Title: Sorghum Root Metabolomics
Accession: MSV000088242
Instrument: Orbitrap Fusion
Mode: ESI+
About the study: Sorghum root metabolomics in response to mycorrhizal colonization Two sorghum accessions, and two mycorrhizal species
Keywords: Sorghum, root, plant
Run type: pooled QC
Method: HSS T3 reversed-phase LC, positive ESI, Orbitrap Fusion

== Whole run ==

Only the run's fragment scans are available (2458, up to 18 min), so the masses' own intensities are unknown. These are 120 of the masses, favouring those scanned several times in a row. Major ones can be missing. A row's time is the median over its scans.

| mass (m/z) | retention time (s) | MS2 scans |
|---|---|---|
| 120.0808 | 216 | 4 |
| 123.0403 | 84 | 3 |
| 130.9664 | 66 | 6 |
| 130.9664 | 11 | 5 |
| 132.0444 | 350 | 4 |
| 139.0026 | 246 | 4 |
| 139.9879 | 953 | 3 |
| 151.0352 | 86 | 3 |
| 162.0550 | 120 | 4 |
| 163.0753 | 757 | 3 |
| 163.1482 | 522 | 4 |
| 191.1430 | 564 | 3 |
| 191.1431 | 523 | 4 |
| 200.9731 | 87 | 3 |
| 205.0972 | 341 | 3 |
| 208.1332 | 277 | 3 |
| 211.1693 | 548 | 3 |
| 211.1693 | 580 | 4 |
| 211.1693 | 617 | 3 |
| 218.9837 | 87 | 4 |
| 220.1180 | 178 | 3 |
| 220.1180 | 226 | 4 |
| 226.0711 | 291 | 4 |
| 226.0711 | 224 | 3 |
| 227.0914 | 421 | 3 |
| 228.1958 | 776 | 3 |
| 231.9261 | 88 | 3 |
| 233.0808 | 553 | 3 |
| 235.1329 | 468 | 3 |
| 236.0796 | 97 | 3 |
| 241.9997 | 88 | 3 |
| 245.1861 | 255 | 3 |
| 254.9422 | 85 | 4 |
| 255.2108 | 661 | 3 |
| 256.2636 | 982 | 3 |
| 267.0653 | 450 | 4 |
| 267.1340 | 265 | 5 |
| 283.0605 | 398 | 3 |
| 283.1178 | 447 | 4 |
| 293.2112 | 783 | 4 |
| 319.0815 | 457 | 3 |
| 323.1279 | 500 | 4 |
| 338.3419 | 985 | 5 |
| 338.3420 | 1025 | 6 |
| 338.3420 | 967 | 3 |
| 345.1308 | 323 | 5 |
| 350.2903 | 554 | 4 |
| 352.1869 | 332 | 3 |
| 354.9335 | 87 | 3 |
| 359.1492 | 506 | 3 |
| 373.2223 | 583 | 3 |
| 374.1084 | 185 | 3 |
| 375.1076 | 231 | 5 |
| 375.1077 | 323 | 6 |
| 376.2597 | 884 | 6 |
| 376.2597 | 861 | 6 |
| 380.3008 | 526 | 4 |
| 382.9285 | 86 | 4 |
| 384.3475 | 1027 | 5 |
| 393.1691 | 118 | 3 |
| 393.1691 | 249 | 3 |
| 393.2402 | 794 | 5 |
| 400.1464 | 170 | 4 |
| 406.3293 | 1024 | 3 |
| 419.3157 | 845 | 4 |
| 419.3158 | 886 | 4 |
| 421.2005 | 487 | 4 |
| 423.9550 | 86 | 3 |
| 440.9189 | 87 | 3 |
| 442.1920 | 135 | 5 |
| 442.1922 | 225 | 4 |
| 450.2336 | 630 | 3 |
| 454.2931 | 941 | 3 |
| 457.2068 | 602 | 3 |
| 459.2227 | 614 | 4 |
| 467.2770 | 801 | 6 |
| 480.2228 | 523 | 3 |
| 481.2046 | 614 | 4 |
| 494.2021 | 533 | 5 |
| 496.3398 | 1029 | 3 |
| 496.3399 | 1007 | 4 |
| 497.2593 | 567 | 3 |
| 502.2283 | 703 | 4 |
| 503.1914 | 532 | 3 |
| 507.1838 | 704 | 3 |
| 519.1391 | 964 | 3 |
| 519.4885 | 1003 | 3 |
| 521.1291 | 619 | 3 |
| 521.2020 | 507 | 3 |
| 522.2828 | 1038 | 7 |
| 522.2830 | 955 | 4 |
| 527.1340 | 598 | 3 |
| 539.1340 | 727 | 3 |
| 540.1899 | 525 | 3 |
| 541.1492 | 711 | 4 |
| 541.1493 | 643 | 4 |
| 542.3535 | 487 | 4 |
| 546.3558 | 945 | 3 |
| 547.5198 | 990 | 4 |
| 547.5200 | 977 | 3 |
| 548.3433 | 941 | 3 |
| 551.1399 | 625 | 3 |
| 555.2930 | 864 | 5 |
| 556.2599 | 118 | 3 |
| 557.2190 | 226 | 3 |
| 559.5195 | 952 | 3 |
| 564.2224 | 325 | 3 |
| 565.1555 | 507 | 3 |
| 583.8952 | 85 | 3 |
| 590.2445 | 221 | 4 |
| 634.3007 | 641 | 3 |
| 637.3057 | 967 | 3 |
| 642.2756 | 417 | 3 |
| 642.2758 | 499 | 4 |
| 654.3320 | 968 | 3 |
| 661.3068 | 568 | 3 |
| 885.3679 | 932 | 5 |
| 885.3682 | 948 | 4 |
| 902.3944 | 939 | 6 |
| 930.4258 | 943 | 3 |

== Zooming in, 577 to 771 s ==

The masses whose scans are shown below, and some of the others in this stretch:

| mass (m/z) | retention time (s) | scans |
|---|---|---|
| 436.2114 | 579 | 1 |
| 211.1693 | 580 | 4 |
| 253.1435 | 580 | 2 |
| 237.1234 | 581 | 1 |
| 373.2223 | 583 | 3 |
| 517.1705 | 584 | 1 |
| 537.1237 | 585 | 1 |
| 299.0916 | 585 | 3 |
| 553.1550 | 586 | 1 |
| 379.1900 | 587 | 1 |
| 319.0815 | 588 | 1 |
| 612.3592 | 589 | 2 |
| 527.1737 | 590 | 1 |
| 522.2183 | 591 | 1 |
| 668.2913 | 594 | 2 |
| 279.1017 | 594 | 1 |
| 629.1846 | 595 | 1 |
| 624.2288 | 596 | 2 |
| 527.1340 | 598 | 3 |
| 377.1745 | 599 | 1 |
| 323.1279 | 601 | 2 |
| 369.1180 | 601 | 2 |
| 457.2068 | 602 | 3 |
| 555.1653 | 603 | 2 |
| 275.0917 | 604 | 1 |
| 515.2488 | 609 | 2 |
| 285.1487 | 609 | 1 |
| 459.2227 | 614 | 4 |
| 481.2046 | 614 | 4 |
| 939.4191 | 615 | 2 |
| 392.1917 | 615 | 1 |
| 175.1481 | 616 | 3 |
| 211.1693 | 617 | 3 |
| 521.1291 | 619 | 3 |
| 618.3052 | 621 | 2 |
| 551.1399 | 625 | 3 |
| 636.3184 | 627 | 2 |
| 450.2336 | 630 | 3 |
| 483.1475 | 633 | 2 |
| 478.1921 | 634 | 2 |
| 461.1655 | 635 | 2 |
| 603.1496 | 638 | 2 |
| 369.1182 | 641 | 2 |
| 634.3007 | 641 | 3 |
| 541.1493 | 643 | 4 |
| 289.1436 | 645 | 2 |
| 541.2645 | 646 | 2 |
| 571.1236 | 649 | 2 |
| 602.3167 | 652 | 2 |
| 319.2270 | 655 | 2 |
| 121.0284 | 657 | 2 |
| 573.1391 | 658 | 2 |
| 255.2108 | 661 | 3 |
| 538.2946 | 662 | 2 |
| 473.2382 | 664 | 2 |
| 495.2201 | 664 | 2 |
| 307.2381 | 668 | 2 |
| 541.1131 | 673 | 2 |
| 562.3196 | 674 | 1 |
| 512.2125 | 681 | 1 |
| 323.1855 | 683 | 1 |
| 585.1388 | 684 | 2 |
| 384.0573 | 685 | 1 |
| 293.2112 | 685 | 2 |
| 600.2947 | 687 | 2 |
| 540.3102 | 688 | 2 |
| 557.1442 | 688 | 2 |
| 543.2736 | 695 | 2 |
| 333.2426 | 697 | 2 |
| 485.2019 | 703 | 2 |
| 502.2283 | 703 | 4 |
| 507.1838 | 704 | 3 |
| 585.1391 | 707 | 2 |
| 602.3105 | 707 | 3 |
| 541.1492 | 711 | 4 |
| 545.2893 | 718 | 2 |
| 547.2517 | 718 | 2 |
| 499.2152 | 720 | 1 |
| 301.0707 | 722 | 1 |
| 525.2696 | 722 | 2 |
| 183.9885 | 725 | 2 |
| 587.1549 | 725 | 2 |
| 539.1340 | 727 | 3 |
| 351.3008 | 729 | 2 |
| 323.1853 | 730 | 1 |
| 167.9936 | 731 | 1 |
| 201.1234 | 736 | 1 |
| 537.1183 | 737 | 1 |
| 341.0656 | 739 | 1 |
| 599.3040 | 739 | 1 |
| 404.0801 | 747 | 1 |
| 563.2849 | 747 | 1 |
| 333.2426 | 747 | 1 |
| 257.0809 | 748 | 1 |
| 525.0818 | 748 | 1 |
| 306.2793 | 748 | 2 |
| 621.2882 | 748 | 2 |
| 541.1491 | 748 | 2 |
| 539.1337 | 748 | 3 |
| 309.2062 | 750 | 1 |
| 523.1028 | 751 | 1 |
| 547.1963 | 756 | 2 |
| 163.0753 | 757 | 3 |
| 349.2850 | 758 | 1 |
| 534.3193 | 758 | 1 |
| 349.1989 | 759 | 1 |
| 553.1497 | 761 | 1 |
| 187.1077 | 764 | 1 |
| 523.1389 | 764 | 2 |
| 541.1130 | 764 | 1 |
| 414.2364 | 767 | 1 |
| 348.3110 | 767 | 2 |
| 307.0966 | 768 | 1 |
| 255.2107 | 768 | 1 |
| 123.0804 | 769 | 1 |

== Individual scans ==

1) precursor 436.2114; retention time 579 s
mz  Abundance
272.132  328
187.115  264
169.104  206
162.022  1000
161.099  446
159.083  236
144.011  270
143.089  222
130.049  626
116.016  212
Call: Ion C18H34N3O7S+, likely [M+H]+ of C18H33N3O7S; structure open. Confidence 0.96. Class: Carboxylic acids and derivatives.
Assigned peaks:
- 116.016 = C4H6NOS+
- 130.049 = C5H8NO3+
- 143.089 = C8H15S+
- 144.011 = C5H6NO2S+
- 159.083 = C8H15OS+
- 161.099 = C8H17OS+
- 162.022 = C5H8NO3S+
- 169.104 = C10H17S+
- 187.115 = C10H19OS+

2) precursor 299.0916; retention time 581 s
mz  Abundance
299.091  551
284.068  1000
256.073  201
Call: Ion formula C17H15O5+; adduct and structure open. Confidence 1.00. Class: Flavonoids.
Assigned peaks:
- 256.073 = C15H12O4+•
- 284.068 = C16H12O5+•
- 299.091 = precursor

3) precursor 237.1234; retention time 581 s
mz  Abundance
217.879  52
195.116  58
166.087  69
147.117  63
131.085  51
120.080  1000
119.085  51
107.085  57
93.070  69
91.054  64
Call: Ion C12H17N2O3+, likely [M+H]+ of C12H16N2O3; structure open. Confidence 0.97.
Assigned peaks:
- 91.054 = C7H7+
- 93.070 = C7H9+
- 107.085 = C8H11+
- 119.085 = C9H11+
- 120.080 = C8H10N+
- 131.085 = C10H11+
- 147.117 = C11H15+ (CH2N2O3 lost)

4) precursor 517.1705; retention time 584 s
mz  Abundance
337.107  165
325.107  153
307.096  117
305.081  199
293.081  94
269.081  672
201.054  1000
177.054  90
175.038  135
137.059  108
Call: Ion formula C26H29O11+; adduct and structure open. Confidence 0.96.
Assigned peaks:
- 137.059 = C8H9O2+
- 175.038 = C10H7O3+
- 177.054 = C10H9O3+
- 201.054 = C12H9O3+
- 269.081 = C16H13O4+
- 293.081 = C18H13O4+
- 307.096 = C19H15O4+

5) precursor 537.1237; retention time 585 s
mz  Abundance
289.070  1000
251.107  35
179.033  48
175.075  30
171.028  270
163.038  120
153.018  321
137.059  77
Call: Ion formula C24H25O14+; adduct and structure open. Confidence 1.00.
Assigned peaks:
- 137.059 = C8H9O2+
- 153.018 = C7H5O4+
- 163.038 = C9H7O3+
- 171.028 = C7H7O5+
- 179.033 = C9H7O4+
- 289.070 = C15H13O6+

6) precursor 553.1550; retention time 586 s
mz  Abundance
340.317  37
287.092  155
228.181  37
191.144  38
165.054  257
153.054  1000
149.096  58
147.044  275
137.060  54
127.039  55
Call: Ion C25H29O14+, likely [M+H]+ of C25H28O14; structure open. Confidence 0.96.
Assigned peaks:
- 127.039 = C6H7O3+
- 137.060 = C8H9O2+
- 147.044 = C9H7O2+
- 149.096 = C10H13O+
- 153.054 = C8H9O3+
- 165.054 = C9H9O3+

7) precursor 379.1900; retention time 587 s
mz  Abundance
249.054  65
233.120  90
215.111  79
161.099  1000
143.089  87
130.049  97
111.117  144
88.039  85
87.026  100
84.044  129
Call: Ion C16H31N2O6S+, likely [M+H]+ of C16H30N2O6S; structure open. Confidence 0.97. Class: Carboxylic acids and derivatives.
Assigned peaks:
- 84.044 = C4H6NO+
- 87.026 = C4H7S+
- 88.039 = C3H6NO2+
- 111.117 = C8H15+
- 130.049 = C5H8NO3+
- 143.089 = C8H15S+
- 161.099 = C8H17OS+
- 233.120 = C11H21O3S+

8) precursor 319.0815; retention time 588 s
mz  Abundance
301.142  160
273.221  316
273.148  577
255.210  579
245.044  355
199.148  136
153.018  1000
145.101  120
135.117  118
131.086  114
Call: Ion C16H15O7+, likely [M+H]+ of C16H14O7; structure open.

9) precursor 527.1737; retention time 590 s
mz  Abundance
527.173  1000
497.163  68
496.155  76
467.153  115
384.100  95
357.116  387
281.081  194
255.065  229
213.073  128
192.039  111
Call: Ion C22H32NaO13+, likely [M+Na]+ of C22H32O13; structure open. Confidence 0.97.
Assigned peaks:
- 192.039 = C8H9NaO4+•
- 213.073 = C8H14NaO5+
- 357.116 = C16H21O9+
- 467.153 = C22H27O11+
- 496.155 = C21H29NaO12+•
- 527.173 = precursor

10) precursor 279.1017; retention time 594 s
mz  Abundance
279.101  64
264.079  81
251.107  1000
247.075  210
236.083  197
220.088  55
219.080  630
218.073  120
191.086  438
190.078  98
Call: Ion formula C18H15O3+; adduct and structure open. Confidence 1.00.
Assigned peaks:
- 191.086 = C15H11+ (C3H4O3 lost)
- 218.073 = C16H10O+•
- 219.080 = C16H11O+ (C2H4O2 lost)
- 236.083 = C16H12O2+•
- 247.075 = C17H11O2+ (CH4O lost)
- 279.101 = precursor

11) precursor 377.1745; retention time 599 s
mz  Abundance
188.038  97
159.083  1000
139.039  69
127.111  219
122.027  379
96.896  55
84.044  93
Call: Ion C16H29N2O6S+, likely [M+H]+ of C16H28N2O6S; structure open. Confidence 0.91.
Assigned peaks:
- 84.044 = C4H6NO+
- 122.027 = C3H8NO2S+
- 127.111 = C8H15O+
- 139.039 = C7H7O3+
- 159.083 = C8H15OS+
- 188.038 = C7H10NO3S+

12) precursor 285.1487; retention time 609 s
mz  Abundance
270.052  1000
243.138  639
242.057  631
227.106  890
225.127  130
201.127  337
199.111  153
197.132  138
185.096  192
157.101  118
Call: Best ion formula, uncertain: C18H21O3+. Confidence 0.77.
Assigned peaks:
- 157.101 = C12H13+
- 185.096 = C13H13O+
- 197.132 = C15H17+ (C3H4O3 lost)
- 199.111 = C14H15O+ (C4H6O2 lost)
- 201.127 = C14H17O+ (C4H4O2 lost)
- 225.127 = C16H17O+ (C2H4O2 lost)
- 227.106 = C15H15O2+ (C3H6O lost)
- 243.138 = C16H19O2+ (C2H2O lost)

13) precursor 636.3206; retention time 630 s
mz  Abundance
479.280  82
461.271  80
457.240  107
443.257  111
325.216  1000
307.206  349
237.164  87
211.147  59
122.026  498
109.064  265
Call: Ion C33H50NO9S+, likely [M+H]+ of C33H49NO9S; structure open. Confidence 0.71.
Assigned peaks:
- 109.064 = C7H9O+
- 122.026 = C3H8NO2S+
- 211.147 = C16H19+
- 237.164 = C18H21+
- 307.206 = C22H27O+
- 325.216 = C22H29O2+
- 443.257 = C30H35O3+
- 457.240 = C27H37O4S+
- 461.271 = C27H41O4S+
- 479.280 = C27H43O5S+

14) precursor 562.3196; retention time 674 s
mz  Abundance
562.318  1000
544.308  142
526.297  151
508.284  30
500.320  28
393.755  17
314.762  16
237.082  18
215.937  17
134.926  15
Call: Losses from the precursor: H2O to 544.308, 2 H2O to 526.297.

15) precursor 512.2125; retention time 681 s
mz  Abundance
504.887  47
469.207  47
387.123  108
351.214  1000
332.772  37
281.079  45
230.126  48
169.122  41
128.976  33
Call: Ion formula C24H34NO11+; adduct and structure open. This scan alone may not settle the call.

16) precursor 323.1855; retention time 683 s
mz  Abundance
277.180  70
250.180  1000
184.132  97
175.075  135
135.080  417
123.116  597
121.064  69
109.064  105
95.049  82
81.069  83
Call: Best ion formula, uncertain: C18H27O5+. Another ion of the same compound would help confirm this. Confidence 0.82.
Assigned peaks:
- 81.069 = C6H9+
- 95.049 = C6H7O+
- 109.064 = C7H9O+
- 121.064 = C8H9O+
- 123.116 = C9H15+
- 135.080 = C9H11O+
- 175.075 = C11H11O2+

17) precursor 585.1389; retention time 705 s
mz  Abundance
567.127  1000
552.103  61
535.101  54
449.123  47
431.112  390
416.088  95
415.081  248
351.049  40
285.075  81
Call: Ion C32H25O11+, likely [M+H]+ of C32H24O11; structure open. Confidence 0.71.
Assigned peaks:
- 285.075 = C16H13O5+
- 351.049 = C19H11O7+
- 415.081 = C24H15O7+
- 431.112 = C25H19O7+
- 535.101 = C31H19O9+
- 567.127 = C32H23O10+ (H2O lost)

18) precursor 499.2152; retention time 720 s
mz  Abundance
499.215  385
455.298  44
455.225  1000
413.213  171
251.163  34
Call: Ion C22H36NaO11+, likely [M+Na]+ of C22H36O11; structure open. Confidence 0.92.
Assigned peaks:
- 413.213 = C19H34NaO8+ (C3H2O3 lost)
- 455.225 = C21H36NaO9+ (CO2 lost)
- 499.215 = precursor

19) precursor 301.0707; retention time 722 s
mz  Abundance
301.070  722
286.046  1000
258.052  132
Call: Ion formula C16H13O6+; adduct and structure open. Confidence 1.00.
Assigned peaks:
- 258.052 = C14H10O5+•
- 286.046 = C15H10O6+•
- 301.070 = precursor

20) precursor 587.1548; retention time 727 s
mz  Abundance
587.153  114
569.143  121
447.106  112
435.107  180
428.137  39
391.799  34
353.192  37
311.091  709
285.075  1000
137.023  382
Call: Best ion formula, uncertain: C32H27O11+. Confidence 0.83.
Assigned peaks:
- 137.023 = C7H5O3+
- 285.075 = C16H13O5+
- 311.091 = C18H15O5+
- 435.107 = C24H19O8+
- 447.106 = C25H19O8+
- 569.143 = C32H25O10+ (H2O lost)
- 587.153 = precursor

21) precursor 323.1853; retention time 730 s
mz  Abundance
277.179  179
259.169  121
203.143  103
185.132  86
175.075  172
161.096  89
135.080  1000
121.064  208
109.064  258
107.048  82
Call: Ion C18H27O5+, likely [M+H]+ of C18H26O5; structure open. Confidence 0.82.
Assigned peaks:
- 107.048 = C7H7O+
- 109.064 = C7H9O+
- 121.064 = C8H9O+
- 135.080 = C9H11O+
- 161.096 = C11H13O+
- 175.075 = C11H11O2+
- 185.132 = C14H17+
- 203.143 = C14H19O+
- 259.169 = C17H23O2+ (CH2O2 + H2O lost)
- 277.179 = C17H25O3+ (CH2O2 lost)

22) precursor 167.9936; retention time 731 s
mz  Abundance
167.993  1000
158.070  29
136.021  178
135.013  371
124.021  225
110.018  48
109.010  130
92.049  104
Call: Level 2: 2-Mercaptobenzothiazole | C7H5NS2 | [M+H]+ | Sc1nc2ccccc2s1.
Assigned peaks:
- 92.049 = C6H6N+ (CS2 lost)
- 109.010 = C6H5S+ (CHNS lost)
- 110.018 = C6H6S+•
- 124.021 = C6H6NS+ (CS lost)
- 135.013 = C7H5NS+•
- 136.021 = C7H6NS+ (S lost)
- 167.993 = precursor

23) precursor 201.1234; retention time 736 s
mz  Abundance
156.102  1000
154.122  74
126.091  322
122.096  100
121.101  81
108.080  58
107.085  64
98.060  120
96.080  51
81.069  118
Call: Ion formula C9H17N2O3+; adduct and structure open. Confidence 0.99.
Assigned peaks:
- 81.069 = C6H9+
- 96.080 = C6H10N+
- 98.060 = C5H8NO+
- 107.085 = C8H11+ (CH6N2O3 lost)
- 108.080 = C7H10N+ (C2H7NO3 lost)
- 122.096 = C8H12N+ (CH5NO3 lost)
- 126.091 = C7H12NO+ (C2H5NO2 lost)
- 156.102 = C8H14NO2+ (CH3NO lost)

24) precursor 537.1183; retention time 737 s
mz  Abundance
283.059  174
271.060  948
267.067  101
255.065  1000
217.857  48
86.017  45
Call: Ranked ion formulas (unconfirmed): C31H21O9+ 0.68. If C31H21O9+: peaks explained: 283.059 C16H11O5+, 271.060 C15H11O5+, 255.065 C15H11O4+.

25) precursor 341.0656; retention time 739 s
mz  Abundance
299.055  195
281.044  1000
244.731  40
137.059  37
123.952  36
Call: Ion formula C18H13O7+; adduct and structure open. Confidence 0.99.
Assigned peaks:
- 281.044 = C16H9O5+ (C2H4O2 lost)
- 299.055 = C16H11O6+ (C2H2O lost)

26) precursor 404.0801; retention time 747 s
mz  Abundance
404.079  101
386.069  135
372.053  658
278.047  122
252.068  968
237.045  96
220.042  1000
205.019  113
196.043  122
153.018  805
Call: Ion C19H18NO7S+, likely [M+H]+ of C19H17NO7S; structure open. Confidence 0.86.
Assigned peaks:
- 153.018 = C7H5O4+
- 196.043 = C9H10NO2S+
- 205.019 = C10H7NO2S+•
- 220.042 = C11H10NO2S+
- 252.068 = C12H14NO3S+
- 278.047 = C13H12NO4S+
- 372.053 = C18H14NO6S+ (CH4O lost)
- 386.069 = C19H16NO6S+ (H2O lost)
- 404.079 = precursor

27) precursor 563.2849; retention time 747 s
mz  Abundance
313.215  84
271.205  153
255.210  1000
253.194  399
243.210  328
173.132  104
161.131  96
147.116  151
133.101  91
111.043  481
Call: Best ion formula, uncertain: C30H43O10+. Confidence 0.65.
Assigned peaks:
- 111.043 = C6H7O2+
- 133.101 = C10H13+
- 147.116 = C11H15+
- 161.131 = C12H17+
- 173.132 = C13H17+
- 243.210 = C18H27+
- 253.194 = C19H25+
- 255.210 = C19H27+
- 271.205 = C19H27O+
- 313.215 = C21H29O2+

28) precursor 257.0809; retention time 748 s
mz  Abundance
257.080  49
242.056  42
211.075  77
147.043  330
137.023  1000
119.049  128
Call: Likely isoliquiritigenin, O=C(C=Cc1ccc(O)cc1)c1ccc(O)cc1O or a close isomer (C15H12O4, [M+H]+). Confidence 0.87. Class: Linear 1,3-diarylpropanoids.
Assigned peaks:
- 119.049 = C8H7O+
- 137.023 = C7H5O3+
- 147.043 = C9H7O2+
- 211.075 = C14H11O2+ (CH2O2 lost)
- 257.080 = precursor
Structure candidates for C15H12O4 [M+H]+, most likely first:
- 0.21 isoliquiritigenin, O=C(C=Cc1ccc(O)cc1)c1ccc(O)cc1O
- 0.12 Liquiritigenin, O=C1CC(c2ccc(O)cc2)Oc2cc(O)ccc21
- 0.67 something else

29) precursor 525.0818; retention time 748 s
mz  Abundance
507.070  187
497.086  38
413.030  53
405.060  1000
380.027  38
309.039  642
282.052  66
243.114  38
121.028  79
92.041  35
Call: Ion C29H17O10+, likely [M+H]+ of C29H16O10; structure open. Confidence 0.94.
Assigned peaks:
- 121.028 = C7H5O2+
- 309.039 = C17H9O6+
- 405.060 = C22H13O8+
- 507.070 = C29H15O9+ (H2O lost)
Structure candidates for C29H16O10 [M+H]+, most likely first:
- 0.10 Cc1cc(O)c2c(c1)C(=O)c1c(c(O)cc(O)c1-c1c(O)cc(O)c3c1C(=O)c1cccc(O)c1C3=O)C2=O (in silico)
- 0.08 Cc1cc(O)c2c(c1)C(=O)c1cc(O)c(-c3c(O)cc4c(c3O)C(=O)c3c(O)cccc3C4=O)c(O)c1C2=O (in silico)
- 0.82 something else

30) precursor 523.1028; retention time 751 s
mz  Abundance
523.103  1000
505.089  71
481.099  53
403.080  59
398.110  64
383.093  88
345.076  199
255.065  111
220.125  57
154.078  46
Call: Best ion formula, uncertain: C30H19O9+.

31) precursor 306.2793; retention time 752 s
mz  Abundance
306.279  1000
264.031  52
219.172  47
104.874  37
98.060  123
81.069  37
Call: A weak lead: FA 16:2 amide of pyrrolidine, C20H35NO, [M+H]+. Confidence 0.54.
Assigned peaks:
- 81.069 = C6H9+
- 98.060 = C5H8NO+
- 306.279 = precursor

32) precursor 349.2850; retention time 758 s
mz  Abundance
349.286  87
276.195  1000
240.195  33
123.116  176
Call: Ion C21H37N2O2+, likely [M+H]+ of C21H36N2O2; structure open. Confidence 0.87.
Assigned peaks:
- 123.116 = C9H15+
- 276.195 = C17H26NO2+ (C4H11N lost)
- 349.286 = precursor

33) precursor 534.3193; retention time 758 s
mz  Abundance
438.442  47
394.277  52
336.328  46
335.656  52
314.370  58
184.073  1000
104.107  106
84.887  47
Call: A weak lead: PC 18:2, C26H48NO8P, [M+H]+. Confidence 0.63.
Assigned peaks:
- 104.107 = C5H14NO+
- 184.073 = C5H15NO4P+

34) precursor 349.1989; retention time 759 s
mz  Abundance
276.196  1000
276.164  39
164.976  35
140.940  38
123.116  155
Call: Ion formula C18H30NaO5+; adduct and structure open. Another ion of the same compound would help confirm this.

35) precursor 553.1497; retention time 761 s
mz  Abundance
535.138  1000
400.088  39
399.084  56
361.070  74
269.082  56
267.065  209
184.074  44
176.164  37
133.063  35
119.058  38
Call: Best ion formula, uncertain: C32H25O9+. Confidence 0.73.
Assigned peaks:
- 267.065 = C16H11O4+
- 399.084 = C24H15O6+
- 535.138 = C32H23O8+ (H2O lost)

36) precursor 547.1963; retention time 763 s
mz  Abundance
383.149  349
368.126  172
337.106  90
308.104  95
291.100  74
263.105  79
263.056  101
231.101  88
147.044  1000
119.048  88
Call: Ion C31H31O9+, likely [M+H]+ of C31H30O9; structure open. Confidence 0.71.
Assigned peaks:
- 119.048 = C8H7O+
- 147.044 = C9H7O2+
- 231.101 = C14H15O3+
- 263.105 = C18H15O2+
- 291.100 = C19H15O3+
- 337.106 = C20H17O5+

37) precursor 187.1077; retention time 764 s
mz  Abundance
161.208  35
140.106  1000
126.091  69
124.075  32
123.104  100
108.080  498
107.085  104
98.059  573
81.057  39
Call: Ion C8H15N2O3+, likely [M+H]+ of C8H14N2O3; structure open.

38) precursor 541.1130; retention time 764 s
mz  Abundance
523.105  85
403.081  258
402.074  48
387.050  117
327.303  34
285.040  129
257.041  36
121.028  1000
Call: Ion C30H21O10+, likely [M+H]+ of C30H20O10; structure open. Confidence 0.86.
Assigned peaks:
- 121.028 = C7H5O2+
- 403.081 = C23H15O7+

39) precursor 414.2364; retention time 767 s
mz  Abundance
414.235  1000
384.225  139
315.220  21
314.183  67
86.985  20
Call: Best ion formula, uncertain: C21H33N3NaO4+. Confidence 0.52.
Assigned peaks:
- 314.183 = C16H25N3NaO2+
- 384.225 = C20H31N3NaO3+ (CH2O lost)
- 414.235 = precursor

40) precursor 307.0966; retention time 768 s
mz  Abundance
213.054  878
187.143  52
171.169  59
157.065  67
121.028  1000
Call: Ion C19H15O4+, likely [M+H]+ of C19H14O4; structure open. Confidence 0.98. Class: Benzene and substituted derivatives.
Assigned peaks:
- 121.028 = C7H5O2+
- 157.065 = C11H9O+
- 213.054 = C13H9O3+ (C6H6O lost)
Structure candidates for C19H14O4 [M+H]+, most likely first:
- 0.11 O=C(c1ccc(O)cc1)c1ccc(O)cc1-c1ccc(O)cc1
- 0.04 [4-(4-hydroxyphenoxy)phenyl]-(4-hydroxyphenyl)methanone, O=C(c1ccc(O)cc1)c1ccc(Oc2ccc(O)cc2)cc1
- 0.03 O=C(c1ccc(O)cc1)c1ccc(O)c(-c2ccc(O)cc2)c1
- 0.82 something else

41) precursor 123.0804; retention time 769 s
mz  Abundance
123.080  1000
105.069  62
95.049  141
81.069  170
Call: Ion C8H11O+, likely [M+H]+ of C8H10O; structure open. Confidence 0.98.
Assigned peaks:
- 81.069 = C6H9+ (C2H2O lost)
- 95.049 = C6H7O+ (C2H4 lost)
- 105.069 = C8H9+ (H2O lost)
- 123.080 = precursor
Structure candidates for C8H10O [M+H]+, most likely first:
- 0.37 4-Ethylphenol, CCc1ccc(O)cc1
- 0.06 5-methylbicyclo[3.2.0]hept-2-en-6-one, CC12CC=CC1CC2=O
- 0.04 1-[(1R,5S,6R)-6-bicyclo[3.1.0]hex-2-enyl]ethanone, CC(=O)C1C2C=CCC21
- 0.53 something else

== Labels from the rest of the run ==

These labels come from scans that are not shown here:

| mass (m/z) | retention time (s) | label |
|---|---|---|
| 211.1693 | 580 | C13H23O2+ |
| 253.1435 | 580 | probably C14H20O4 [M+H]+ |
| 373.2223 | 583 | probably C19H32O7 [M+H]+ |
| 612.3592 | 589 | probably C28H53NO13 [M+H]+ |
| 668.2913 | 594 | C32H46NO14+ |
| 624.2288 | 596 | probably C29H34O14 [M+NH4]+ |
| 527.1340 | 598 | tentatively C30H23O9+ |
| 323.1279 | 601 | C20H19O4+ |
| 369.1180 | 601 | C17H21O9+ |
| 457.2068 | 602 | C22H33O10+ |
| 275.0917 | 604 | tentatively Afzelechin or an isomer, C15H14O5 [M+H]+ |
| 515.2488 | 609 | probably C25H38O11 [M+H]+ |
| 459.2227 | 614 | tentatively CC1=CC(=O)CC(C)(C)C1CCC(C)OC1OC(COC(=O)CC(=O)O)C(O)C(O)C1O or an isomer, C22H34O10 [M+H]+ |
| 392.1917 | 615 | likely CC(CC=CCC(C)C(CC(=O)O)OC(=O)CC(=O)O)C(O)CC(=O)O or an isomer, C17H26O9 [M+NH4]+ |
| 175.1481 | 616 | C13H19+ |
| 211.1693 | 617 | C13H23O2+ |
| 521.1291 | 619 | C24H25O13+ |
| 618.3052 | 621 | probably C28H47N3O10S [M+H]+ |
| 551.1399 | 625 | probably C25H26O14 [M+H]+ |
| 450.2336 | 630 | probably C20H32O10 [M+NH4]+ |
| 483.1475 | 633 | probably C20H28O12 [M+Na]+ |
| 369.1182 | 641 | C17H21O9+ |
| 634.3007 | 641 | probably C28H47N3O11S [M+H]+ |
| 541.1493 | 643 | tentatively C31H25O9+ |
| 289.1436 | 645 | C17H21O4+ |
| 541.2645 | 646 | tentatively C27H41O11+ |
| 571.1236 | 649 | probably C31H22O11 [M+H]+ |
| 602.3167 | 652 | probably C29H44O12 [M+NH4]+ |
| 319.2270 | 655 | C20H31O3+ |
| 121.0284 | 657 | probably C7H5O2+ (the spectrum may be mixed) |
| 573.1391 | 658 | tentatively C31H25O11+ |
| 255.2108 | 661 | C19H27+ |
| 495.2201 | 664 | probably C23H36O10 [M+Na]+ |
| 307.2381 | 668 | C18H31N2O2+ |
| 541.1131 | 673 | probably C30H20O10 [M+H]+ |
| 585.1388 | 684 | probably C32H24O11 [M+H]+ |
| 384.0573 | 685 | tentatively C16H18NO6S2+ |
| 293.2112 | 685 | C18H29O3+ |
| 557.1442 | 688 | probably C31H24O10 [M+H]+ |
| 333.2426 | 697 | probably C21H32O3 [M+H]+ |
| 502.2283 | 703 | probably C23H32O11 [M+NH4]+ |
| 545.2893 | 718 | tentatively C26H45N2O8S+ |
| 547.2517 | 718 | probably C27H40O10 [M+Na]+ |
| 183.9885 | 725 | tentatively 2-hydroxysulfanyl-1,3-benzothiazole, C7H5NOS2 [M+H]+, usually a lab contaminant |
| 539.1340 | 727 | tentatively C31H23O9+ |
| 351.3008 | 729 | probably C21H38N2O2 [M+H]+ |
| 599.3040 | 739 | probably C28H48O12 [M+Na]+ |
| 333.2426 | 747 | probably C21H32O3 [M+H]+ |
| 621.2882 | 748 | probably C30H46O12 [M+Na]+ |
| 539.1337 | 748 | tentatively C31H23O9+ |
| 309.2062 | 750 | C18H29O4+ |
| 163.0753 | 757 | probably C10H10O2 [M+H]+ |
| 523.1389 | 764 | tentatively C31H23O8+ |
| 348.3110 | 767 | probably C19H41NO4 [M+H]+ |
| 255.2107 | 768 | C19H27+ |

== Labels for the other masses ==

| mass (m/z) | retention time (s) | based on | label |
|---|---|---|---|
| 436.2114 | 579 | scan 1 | probably C18H33N3O7S [M+H]+ |
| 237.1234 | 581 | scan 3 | probably C12H16N2O3 [M+H]+ |
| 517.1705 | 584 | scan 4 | C26H29O11+ |
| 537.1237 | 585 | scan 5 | C24H25O14+ |
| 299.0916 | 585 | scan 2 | C17H15O5+ |
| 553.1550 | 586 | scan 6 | probably C25H28O14 [M+H]+ |
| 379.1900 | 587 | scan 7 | probably C16H30N2O6S [M+H]+ |
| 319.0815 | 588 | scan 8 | probably C16H14O7 [M+H]+ |
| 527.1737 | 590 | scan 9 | probably C22H32O13 [M+Na]+ |
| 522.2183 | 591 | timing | probably [M+NH4]+ of the molecule that gives 527.1737 (C22H32O13) |
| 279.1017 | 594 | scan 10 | C18H15O3+ |
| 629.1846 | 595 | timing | probably [M+Na]+ of the molecule that gives 624.2288 (C29H34O14) |
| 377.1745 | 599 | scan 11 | probably C16H28N2O6S [M+H]+ |
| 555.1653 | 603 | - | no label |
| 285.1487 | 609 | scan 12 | tentatively C18H21O3+ |
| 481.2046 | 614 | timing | probably [M+Na]+ of the molecule that gives 459.2227 (C22H34O10) |
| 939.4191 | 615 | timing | probably [2M+Na]+ of the molecule that gives 459.2227 (C22H34O10) |
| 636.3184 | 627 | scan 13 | probably C33H49NO9S [M+H]+ |
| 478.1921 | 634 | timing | probably [M+NH4]+ of the molecule that gives 483.1475 (C20H28O12) |
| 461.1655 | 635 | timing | probably [M+H]+ of the molecule that gives 483.1475 (C20H28O12) |
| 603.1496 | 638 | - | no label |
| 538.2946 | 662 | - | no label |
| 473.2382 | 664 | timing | probably [M+H]+ of the molecule that gives 495.2201 (C23H36O10) |
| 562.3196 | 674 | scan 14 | no label |
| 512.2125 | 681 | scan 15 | probably C24H34NO11+ |
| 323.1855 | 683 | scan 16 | tentatively C18H27O5+ |
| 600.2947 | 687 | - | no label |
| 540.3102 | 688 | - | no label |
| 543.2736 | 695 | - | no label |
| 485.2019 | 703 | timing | probably [M+H]+ of the molecule that gives 502.2283 (C23H32O11) |
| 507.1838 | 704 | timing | probably [M+Na]+ of the molecule that gives 502.2283 (C23H32O11) |
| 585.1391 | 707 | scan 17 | probably C32H24O11 [M+H]+ |
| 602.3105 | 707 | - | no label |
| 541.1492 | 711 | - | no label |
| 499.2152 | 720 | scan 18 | probably C22H36O11 [M+Na]+ |
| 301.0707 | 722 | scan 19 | C16H13O6+ |
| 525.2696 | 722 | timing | probably [M+H]+ of the molecule that gives 547.2517 (C27H40O10) |
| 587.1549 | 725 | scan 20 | tentatively C32H27O11+ |
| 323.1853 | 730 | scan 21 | probably C18H26O5 [M+H]+ |
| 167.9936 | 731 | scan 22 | putatively 2-Mercaptobenzothiazole, C7H5NS2 [M+H]+, usually a lab contaminant |
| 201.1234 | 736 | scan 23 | C9H17N2O3+ |
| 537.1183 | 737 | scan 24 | no label |
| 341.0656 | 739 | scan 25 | C18H13O7+ |
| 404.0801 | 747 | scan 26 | probably C19H17NO7S [M+H]+ |
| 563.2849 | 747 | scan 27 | tentatively C30H43O10+ |
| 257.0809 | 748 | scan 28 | likely isoliquiritigenin or an isomer, C15H12O4 [M+H]+ |
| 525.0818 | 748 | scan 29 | probably C29H16O10 [M+H]+ |
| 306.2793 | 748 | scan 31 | tentatively FA 16:2 amide of pyrrolidine, C20H35NO [M+H]+ |
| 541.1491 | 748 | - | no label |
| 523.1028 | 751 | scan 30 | tentatively C30H19O9+ |
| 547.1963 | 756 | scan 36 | probably C31H30O9 [M+H]+ |
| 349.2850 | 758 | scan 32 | probably C21H36N2O2 [M+H]+ |
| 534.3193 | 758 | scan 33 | tentatively PC 18:2, C26H48NO8P [M+H]+ |
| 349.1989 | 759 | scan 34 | probably C18H30NaO5+ |
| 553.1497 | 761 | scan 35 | tentatively C32H25O9+ |
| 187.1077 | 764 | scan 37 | probably C8H14N2O3 [M+H]+ |
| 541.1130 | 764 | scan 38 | probably C30H20O10 [M+H]+ |
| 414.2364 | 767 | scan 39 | tentatively C21H33N3NaO4+ |
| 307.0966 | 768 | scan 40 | probably C19H14O4 [M+H]+ |
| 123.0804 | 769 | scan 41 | probably C8H10O [M+H]+ |

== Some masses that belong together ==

- At 590 s, 2 masses probably come from one molecule, C22H32O13: 527.1737 [M+Na]+ and 522.2183 [M+NH4]+.
- At 596 s, 2 masses probably come from one molecule, C29H34O14: 624.2288 [M+NH4]+ and 629.1846 [M+Na]+.
- At 614 s, 3 masses probably come from one molecule, tentatively CC1=CC(=O)CC(C)(C)C1CCC(C)OC1OC(COC(=O)CC(=O)O)C(O)C(O)C1O or an isomer (C22H34O10): 459.2227 [M+H]+, 481.2046 [M+Na]+ and 939.4191 [2M+Na]+.
- At 633 s, 3 masses probably come from one molecule, C20H28O12: 483.1475 [M+Na]+, 461.1655 [M+H]+ and 478.1921 [M+NH4]+.
- At 664 s, 2 masses probably come from one molecule, C23H36O10: 495.2201 [M+Na]+ and 473.2382 [M+H]+.
- At 703 s, 3 masses probably come from one molecule, C23H32O11: 502.2283 [M+NH4]+, 485.2019 [M+H]+ and 507.1838 [M+Na]+.
- At 718 s, 2 masses probably come from one molecule, C27H40O10: 547.2517 [M+Na]+ and 525.2696 [M+H]+.